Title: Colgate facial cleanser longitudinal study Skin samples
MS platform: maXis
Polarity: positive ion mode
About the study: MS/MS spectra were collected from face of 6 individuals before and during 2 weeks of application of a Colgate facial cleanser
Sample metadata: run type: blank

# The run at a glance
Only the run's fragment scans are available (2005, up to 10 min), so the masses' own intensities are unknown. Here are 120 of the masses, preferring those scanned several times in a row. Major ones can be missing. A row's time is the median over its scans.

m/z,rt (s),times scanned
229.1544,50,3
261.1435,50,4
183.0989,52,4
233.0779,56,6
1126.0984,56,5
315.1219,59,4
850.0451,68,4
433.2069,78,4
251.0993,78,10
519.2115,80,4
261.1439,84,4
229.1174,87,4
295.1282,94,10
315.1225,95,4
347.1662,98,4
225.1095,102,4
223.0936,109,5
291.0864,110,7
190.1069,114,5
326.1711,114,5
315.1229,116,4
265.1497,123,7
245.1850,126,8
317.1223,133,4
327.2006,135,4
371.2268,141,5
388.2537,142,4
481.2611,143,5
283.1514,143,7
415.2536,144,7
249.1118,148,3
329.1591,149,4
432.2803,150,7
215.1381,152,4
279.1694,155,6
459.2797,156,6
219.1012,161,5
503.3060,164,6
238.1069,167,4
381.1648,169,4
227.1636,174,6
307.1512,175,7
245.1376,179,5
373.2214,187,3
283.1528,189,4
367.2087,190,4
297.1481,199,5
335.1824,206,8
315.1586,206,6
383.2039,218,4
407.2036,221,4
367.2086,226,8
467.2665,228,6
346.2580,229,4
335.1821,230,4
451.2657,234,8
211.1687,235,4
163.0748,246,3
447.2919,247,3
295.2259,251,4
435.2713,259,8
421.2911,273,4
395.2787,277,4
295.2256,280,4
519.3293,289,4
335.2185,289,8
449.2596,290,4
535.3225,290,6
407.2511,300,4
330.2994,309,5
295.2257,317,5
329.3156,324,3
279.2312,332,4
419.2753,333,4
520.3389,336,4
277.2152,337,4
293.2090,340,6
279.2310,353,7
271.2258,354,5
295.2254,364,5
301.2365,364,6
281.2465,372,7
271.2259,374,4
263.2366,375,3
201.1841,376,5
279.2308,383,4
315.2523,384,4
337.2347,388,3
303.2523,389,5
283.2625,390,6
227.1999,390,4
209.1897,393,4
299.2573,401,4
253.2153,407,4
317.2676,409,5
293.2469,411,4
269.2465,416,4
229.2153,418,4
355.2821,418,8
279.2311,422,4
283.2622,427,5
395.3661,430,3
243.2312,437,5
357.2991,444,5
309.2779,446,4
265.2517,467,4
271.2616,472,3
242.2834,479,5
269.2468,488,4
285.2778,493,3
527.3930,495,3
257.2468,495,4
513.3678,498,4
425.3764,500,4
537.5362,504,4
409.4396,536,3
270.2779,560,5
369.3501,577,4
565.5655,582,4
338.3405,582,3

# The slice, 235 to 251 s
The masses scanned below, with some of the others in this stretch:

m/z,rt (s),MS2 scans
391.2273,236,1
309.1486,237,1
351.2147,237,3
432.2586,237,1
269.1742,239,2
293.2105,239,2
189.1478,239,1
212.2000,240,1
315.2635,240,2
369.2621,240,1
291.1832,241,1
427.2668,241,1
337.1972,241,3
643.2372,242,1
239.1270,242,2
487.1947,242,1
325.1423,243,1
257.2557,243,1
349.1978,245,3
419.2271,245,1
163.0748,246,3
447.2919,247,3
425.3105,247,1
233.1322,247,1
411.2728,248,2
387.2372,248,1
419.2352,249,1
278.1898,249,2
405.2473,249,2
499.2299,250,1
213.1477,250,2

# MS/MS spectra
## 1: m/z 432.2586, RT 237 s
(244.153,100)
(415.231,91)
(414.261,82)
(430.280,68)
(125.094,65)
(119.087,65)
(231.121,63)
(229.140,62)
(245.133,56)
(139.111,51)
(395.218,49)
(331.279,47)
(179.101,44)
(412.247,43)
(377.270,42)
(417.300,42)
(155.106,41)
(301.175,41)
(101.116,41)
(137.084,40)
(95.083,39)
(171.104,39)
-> Ion formula probably C21H38NO8+.

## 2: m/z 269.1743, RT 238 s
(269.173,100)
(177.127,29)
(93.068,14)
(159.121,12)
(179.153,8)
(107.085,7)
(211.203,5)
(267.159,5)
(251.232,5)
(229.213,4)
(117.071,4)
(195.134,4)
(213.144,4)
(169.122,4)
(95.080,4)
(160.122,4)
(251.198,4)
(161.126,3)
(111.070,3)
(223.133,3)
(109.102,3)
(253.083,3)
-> Likely formula C15H24O4 ([M+H]+, ion C15H25O4+).

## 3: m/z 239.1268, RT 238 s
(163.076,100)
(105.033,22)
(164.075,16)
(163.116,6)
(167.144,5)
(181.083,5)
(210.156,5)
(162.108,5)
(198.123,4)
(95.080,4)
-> Likely formula C13H18O4 ([M+H]+, ion C13H19O4+). Likely class: Benzene and substituted derivatives. A better scan would help confirm this.
Ranked candidates for C13H18O4 [M+H]+:
1-(2-hydroxypropoxy)propan-2-yl benzoate, CC(O)COCC(C)OC(=O)c1ccccc1: 17%
1-(1-hydroxypropan-2-yloxy)propan-2-yl benzoate, CC(CO)OCC(C)OC(=O)c1ccccc1: 8%
2-(2-hydroxypropoxy)propyl benzoate, CC(O)COC(C)COC(=O)c1ccccc1: 8%
3-(3-hydroxypropoxy)propyl benzoate, O=C(OCCCOCCCO)c1ccccc1: 5%
2-(1-hydroxypropan-2-yloxy)propyl benzoate, CC(CO)OC(C)COC(=O)c1ccccc1: 4%
not listed: 58%
Peaks:
m/z 105.033 C7H5O+ (loss of C6H14O3)
m/z 163.076 C10H11O2+ (loss of C3H8O2)

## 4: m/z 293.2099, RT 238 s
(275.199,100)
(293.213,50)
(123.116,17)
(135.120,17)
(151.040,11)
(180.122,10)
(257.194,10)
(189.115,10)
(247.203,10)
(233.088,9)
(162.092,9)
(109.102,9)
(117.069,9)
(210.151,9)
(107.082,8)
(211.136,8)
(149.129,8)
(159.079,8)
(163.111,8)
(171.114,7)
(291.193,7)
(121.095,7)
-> The ion is C18H29O3+.
Peaks:
m/z 117.069 C9H9+ (loss of C9H20O3)
m/z 123.116 C9H15+ (loss of C9H14O3)
m/z 159.079 C11H11O+
m/z 163.111 C11H15O+ (loss of C7H14O2)
m/z 275.199 C18H27O2+ (loss of H2O)
m/z 293.213 C18H29O3+ (precursor)

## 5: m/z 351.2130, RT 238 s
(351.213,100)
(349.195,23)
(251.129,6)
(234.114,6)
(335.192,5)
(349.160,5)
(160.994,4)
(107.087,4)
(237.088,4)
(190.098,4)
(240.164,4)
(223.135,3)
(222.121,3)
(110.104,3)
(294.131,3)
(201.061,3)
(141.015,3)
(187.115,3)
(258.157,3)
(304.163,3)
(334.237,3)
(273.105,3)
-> Ion formula probably C18H32NaO5+. This ion alone may not settle the call.

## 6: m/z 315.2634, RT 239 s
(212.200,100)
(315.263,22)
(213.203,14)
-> Tentatively 2-[3-(decanoylamino)propyl-dimethylazaniumyl]acetate, CCCCCCCCCC(=O)NCCC[N+](C)(C)CC(=O)[O-] (C17H34N2O3, [M+H]+).
Ranked candidates for C17H34N2O3 [M+H]+:
2-[3-(decanoylamino)propyl-dimethylazaniumyl]acetate, CCCCCCCCCC(=O)NCCC[N+](C)(C)CC(=O)[O-]: 68%
not listed: 32%
Peaks:
m/z 212.200 C13H26NO+ (loss of C4H9NO2)
m/z 315.263 C17H35N2O3+ (precursor)

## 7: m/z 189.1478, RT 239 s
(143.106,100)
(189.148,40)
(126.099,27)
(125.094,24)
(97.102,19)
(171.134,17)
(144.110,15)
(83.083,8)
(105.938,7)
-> Likely formula C10H20O3 ([M+H]+, ion C10H21O3+). A better scan would help confirm this.
Peaks:
m/z 97.102 C7H13+ (loss of C3H8O3)
m/z 143.106 C8H15O2+ (loss of C2H6O)
m/z 189.148 C10H21O3+ (precursor)

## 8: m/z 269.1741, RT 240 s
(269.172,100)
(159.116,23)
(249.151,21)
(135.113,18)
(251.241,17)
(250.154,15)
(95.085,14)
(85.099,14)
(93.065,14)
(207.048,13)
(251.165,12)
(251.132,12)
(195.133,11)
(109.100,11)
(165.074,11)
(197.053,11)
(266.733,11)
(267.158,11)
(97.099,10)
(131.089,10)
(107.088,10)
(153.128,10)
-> The ion is C15H25O4+.

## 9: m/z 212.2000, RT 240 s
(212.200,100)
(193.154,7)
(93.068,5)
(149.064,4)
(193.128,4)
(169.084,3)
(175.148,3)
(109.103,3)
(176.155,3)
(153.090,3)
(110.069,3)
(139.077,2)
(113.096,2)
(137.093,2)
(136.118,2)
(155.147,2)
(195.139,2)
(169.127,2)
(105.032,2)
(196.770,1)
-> Ion formula probably C13H26NO+. A better scan would help confirm this.

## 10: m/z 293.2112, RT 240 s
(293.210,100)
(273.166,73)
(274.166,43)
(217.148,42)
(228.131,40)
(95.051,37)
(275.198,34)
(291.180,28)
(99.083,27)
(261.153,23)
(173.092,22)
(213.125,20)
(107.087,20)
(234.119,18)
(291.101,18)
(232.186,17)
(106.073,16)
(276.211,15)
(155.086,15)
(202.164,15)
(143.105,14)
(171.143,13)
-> The ion is C18H29O3+. A better scan would help confirm this. Much of the strong signal is not assigned to this ion.

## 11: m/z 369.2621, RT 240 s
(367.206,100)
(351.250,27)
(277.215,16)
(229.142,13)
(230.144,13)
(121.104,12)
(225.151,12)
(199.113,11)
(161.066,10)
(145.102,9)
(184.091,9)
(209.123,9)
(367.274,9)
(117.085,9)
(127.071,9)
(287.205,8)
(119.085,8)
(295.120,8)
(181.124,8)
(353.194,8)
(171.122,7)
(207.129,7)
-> Ion formula probably C21H37O5+. Much of the strong signal is not assigned to this ion.

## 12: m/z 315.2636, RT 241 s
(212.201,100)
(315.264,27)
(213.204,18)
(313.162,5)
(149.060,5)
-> Tentatively 2-[3-(decanoylamino)propyl-dimethylazaniumyl]acetate, CCCCCCCCCC(=O)NCCC[N+](C)(C)CC(=O)[O-] (C17H34N2O3, [M+H]+).
Ranked candidates for C17H34N2O3 [M+H]+:
2-[3-(decanoylamino)propyl-dimethylazaniumyl]acetate, CCCCCCCCCC(=O)NCCC[N+](C)(C)CC(=O)[O-]: 68%
not listed: 32%
Peaks:
m/z 149.060 C9H9O2+
m/z 212.201 C13H26NO+ (loss of C4H9NO2)
m/z 315.264 C17H35N2O3+ (precursor)

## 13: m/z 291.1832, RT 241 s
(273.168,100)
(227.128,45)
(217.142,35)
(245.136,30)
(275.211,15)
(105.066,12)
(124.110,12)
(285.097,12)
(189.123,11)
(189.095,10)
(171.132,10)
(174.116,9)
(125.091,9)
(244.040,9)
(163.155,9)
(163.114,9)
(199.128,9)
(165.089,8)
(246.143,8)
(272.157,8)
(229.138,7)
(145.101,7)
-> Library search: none. No confident formula. By mass alone: 163.155 C6H19N4O+, 145.101 C11H13+.

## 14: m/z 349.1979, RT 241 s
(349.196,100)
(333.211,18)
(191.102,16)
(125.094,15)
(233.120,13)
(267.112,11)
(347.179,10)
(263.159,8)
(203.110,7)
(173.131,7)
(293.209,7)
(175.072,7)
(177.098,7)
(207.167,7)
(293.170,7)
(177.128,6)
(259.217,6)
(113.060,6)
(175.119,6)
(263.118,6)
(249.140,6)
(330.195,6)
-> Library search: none. No confident formula. By mass alone: 113.060 C6H9O2+.

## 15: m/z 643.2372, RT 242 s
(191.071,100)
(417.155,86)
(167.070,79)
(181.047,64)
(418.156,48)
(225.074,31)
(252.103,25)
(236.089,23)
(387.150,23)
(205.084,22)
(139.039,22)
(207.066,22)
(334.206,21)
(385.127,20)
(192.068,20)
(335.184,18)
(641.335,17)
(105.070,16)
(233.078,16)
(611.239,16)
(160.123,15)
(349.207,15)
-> Likely formula C33H38O13 ([M+H]+, ion C33H39O13+).

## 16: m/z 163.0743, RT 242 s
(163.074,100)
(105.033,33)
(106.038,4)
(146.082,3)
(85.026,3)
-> Likely formula C10H10O2 ([M+H]+, ion C10H11O2+).
Ranked candidates for C10H10O2 [M+H]+:
Benzoylacetone, CC(=O)CC(=O)c1ccccc1: 38%
1-(7-methoxycyclohepta-1,3,4,6-tetraen-1-yl)ethanone, COC1=CC=C=CC=C1C(C)=O: 9%
Allyl benzoate, C=CCOC(=O)c1ccccc1: 8%
not listed: 45%
Peaks:
m/z 105.033 C7H5O+ (loss of C3H6O)
m/z 163.074 C10H11O2+ (precursor)

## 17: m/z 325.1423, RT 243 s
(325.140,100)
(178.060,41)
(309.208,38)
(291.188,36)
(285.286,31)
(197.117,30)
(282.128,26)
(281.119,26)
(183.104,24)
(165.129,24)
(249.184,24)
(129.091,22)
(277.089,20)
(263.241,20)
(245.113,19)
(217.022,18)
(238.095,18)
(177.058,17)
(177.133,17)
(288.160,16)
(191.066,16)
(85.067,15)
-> Ion formula probably C20H21O4+. A better scan would help confirm this. Much of the strong signal is not assigned to this ion.

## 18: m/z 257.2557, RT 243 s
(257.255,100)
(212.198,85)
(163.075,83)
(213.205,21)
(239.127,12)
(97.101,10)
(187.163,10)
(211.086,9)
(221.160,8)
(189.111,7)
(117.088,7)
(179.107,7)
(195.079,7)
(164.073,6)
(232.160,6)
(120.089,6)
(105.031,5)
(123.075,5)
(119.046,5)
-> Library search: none. No confident formula. Mass differences fit C2H7N to 212.198.

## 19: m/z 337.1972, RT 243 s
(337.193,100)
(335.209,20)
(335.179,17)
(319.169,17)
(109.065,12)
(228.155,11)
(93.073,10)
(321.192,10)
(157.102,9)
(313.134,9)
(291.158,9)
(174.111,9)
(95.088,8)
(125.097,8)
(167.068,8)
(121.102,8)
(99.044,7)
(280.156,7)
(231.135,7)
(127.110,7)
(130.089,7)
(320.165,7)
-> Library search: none. No confident formula. By mass alone: 157.102 C12H13+, 109.065 C7H9O+.

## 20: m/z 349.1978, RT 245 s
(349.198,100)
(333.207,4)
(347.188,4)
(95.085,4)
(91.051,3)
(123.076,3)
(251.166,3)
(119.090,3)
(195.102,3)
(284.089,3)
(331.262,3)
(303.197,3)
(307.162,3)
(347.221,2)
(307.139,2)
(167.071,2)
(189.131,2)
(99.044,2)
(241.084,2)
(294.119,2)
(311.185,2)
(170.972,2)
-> Ion formula probably C20H29O5+. A better scan would help confirm this.

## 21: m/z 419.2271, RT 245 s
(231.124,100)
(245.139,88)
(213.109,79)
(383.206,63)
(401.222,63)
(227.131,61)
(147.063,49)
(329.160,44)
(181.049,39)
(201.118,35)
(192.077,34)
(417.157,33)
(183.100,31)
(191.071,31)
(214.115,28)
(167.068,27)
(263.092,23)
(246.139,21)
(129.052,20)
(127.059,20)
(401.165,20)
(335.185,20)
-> Ion formula probably C20H35O9+. A better scan would help confirm this.

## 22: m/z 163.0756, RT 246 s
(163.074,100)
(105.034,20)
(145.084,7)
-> Ion formula probably C10H11O2+. A better scan would help confirm this.

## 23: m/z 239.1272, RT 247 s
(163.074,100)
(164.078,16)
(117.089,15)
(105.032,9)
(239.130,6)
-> Likely formula C13H18O4 ([M+H]+, ion C13H19O4+). A better scan would help confirm this.
Peaks:
m/z 163.074 C10H11O2+ (loss of C3H8O2)
m/z 239.130 C13H19O4+ (precursor)

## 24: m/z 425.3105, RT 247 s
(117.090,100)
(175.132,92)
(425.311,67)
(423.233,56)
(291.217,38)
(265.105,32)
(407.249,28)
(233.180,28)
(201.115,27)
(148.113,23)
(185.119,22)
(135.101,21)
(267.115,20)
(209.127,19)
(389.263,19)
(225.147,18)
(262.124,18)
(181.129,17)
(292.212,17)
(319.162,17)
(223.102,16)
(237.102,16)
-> Tentatively PPG (7), CC(O)COC(C)COC(C)COC(C)COC(C)COC(C)COC(C)CO (C21H44O8, [M+H]+). Much of the strong signal is not assigned to this ion.

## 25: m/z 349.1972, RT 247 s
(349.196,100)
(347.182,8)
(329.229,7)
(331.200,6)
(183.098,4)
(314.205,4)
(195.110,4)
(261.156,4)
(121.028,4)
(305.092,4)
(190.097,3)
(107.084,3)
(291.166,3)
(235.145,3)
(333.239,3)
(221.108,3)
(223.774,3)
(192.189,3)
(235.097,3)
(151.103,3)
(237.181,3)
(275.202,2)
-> Ion formula probably C18H30NaO5+. A better scan would help confirm this.

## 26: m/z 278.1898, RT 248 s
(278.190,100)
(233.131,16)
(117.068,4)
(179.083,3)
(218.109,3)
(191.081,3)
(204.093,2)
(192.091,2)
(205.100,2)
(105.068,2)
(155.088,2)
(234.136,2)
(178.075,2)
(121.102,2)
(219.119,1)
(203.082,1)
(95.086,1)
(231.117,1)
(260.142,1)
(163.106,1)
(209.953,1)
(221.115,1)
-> The ion is C20H24N+. A better scan would help confirm this.
Peaks:
m/z 95.086 C7H11+ (loss of C13H13N)
m/z 204.093 C16H12+•
m/z 205.100 C16H13+ (loss of C4H11N)
m/z 218.109 C17H14+•
m/z 233.131 C18H17+ (loss of C2H7N)
m/z 278.190 C20H24N+ (precursor)

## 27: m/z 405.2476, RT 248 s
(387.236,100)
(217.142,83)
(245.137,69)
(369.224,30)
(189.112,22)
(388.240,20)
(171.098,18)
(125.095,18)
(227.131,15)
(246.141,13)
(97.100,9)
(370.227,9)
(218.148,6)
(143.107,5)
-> Ion formula probably C20H37O8+.
Peaks:
m/z 97.100 C7H13+
m/z 125.095 C8H13O+
m/z 143.107 C8H15O2+
m/z 189.112 C9H17O4+
m/z 217.142 C11H21O4+ (loss of C9H16O4)
m/z 245.137 C12H21O5+ (loss of C8H16O3)
m/z 369.224 C20H33O6+ (loss of 2 H2O)
m/z 387.236 C20H35O7+ (loss of H2O)

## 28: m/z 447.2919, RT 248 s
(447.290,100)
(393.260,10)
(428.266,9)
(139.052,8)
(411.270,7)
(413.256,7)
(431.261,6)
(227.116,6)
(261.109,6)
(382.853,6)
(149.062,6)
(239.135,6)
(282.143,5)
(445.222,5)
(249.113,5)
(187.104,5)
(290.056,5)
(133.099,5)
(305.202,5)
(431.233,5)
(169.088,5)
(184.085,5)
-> Comes out with scan 24, and the two masses fit one molecule, C21H44O8, as [M+H]+ there and [M+Na]+ here. That would make the ion C21H44NaO8+.

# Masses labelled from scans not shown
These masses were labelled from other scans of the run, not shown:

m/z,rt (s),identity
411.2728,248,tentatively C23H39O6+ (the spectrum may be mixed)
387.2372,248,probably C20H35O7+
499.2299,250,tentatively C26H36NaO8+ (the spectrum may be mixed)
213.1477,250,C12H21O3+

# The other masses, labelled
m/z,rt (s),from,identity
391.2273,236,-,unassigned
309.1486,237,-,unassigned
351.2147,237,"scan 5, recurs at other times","tentatively C18H32NaO5+ (perhaps background, or a peak's tail)"
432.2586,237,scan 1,tentatively C21H38NO8+
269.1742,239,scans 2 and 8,probably C15H24O4 [M+H]+
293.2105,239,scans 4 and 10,C18H29O3+
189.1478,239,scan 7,probably C10H20O3 [M+H]+
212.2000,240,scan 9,tentatively C13H26NO+
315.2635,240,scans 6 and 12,"tentatively 2-[3-(decanoylamino)propyl-dimethylazaniumyl]acetate, C17H34N2O3 [M+H]+, usually a lab contaminant"
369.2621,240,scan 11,tentatively C21H37O5+ (the spectrum may be mixed)
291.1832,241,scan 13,unassigned
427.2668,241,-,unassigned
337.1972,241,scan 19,unassigned
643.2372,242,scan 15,probably C33H38O13 [M+H]+
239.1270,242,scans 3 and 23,probably C13H18O4 [M+H]+
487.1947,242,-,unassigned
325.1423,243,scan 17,tentatively C20H21O4+ (the spectrum may be mixed)
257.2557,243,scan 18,unassigned
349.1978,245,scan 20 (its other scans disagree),tentatively C20H29O5+
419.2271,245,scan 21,tentatively C20H35O9+
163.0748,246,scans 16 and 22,probably C10H10O2 [M+H]+
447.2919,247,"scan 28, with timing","probably [M+Na]+ of the molecule that gives 425.3105 (tentatively PPG (7)), usually a lab contaminant"
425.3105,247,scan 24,"tentatively PPG (7), C21H44O8 [M+H]+ (the spectrum may be mixed), usually a lab contaminant"
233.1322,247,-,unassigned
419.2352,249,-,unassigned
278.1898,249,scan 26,probably C20H24N+
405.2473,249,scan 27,tentatively C20H37O8+

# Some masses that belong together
- At 247 s, 2 masses probably come from one molecule, tentatively PPG (7) (C21H44O8), usually a lab contaminant: 425.3105 [M+H]+ and 447.2919 [M+Na]+.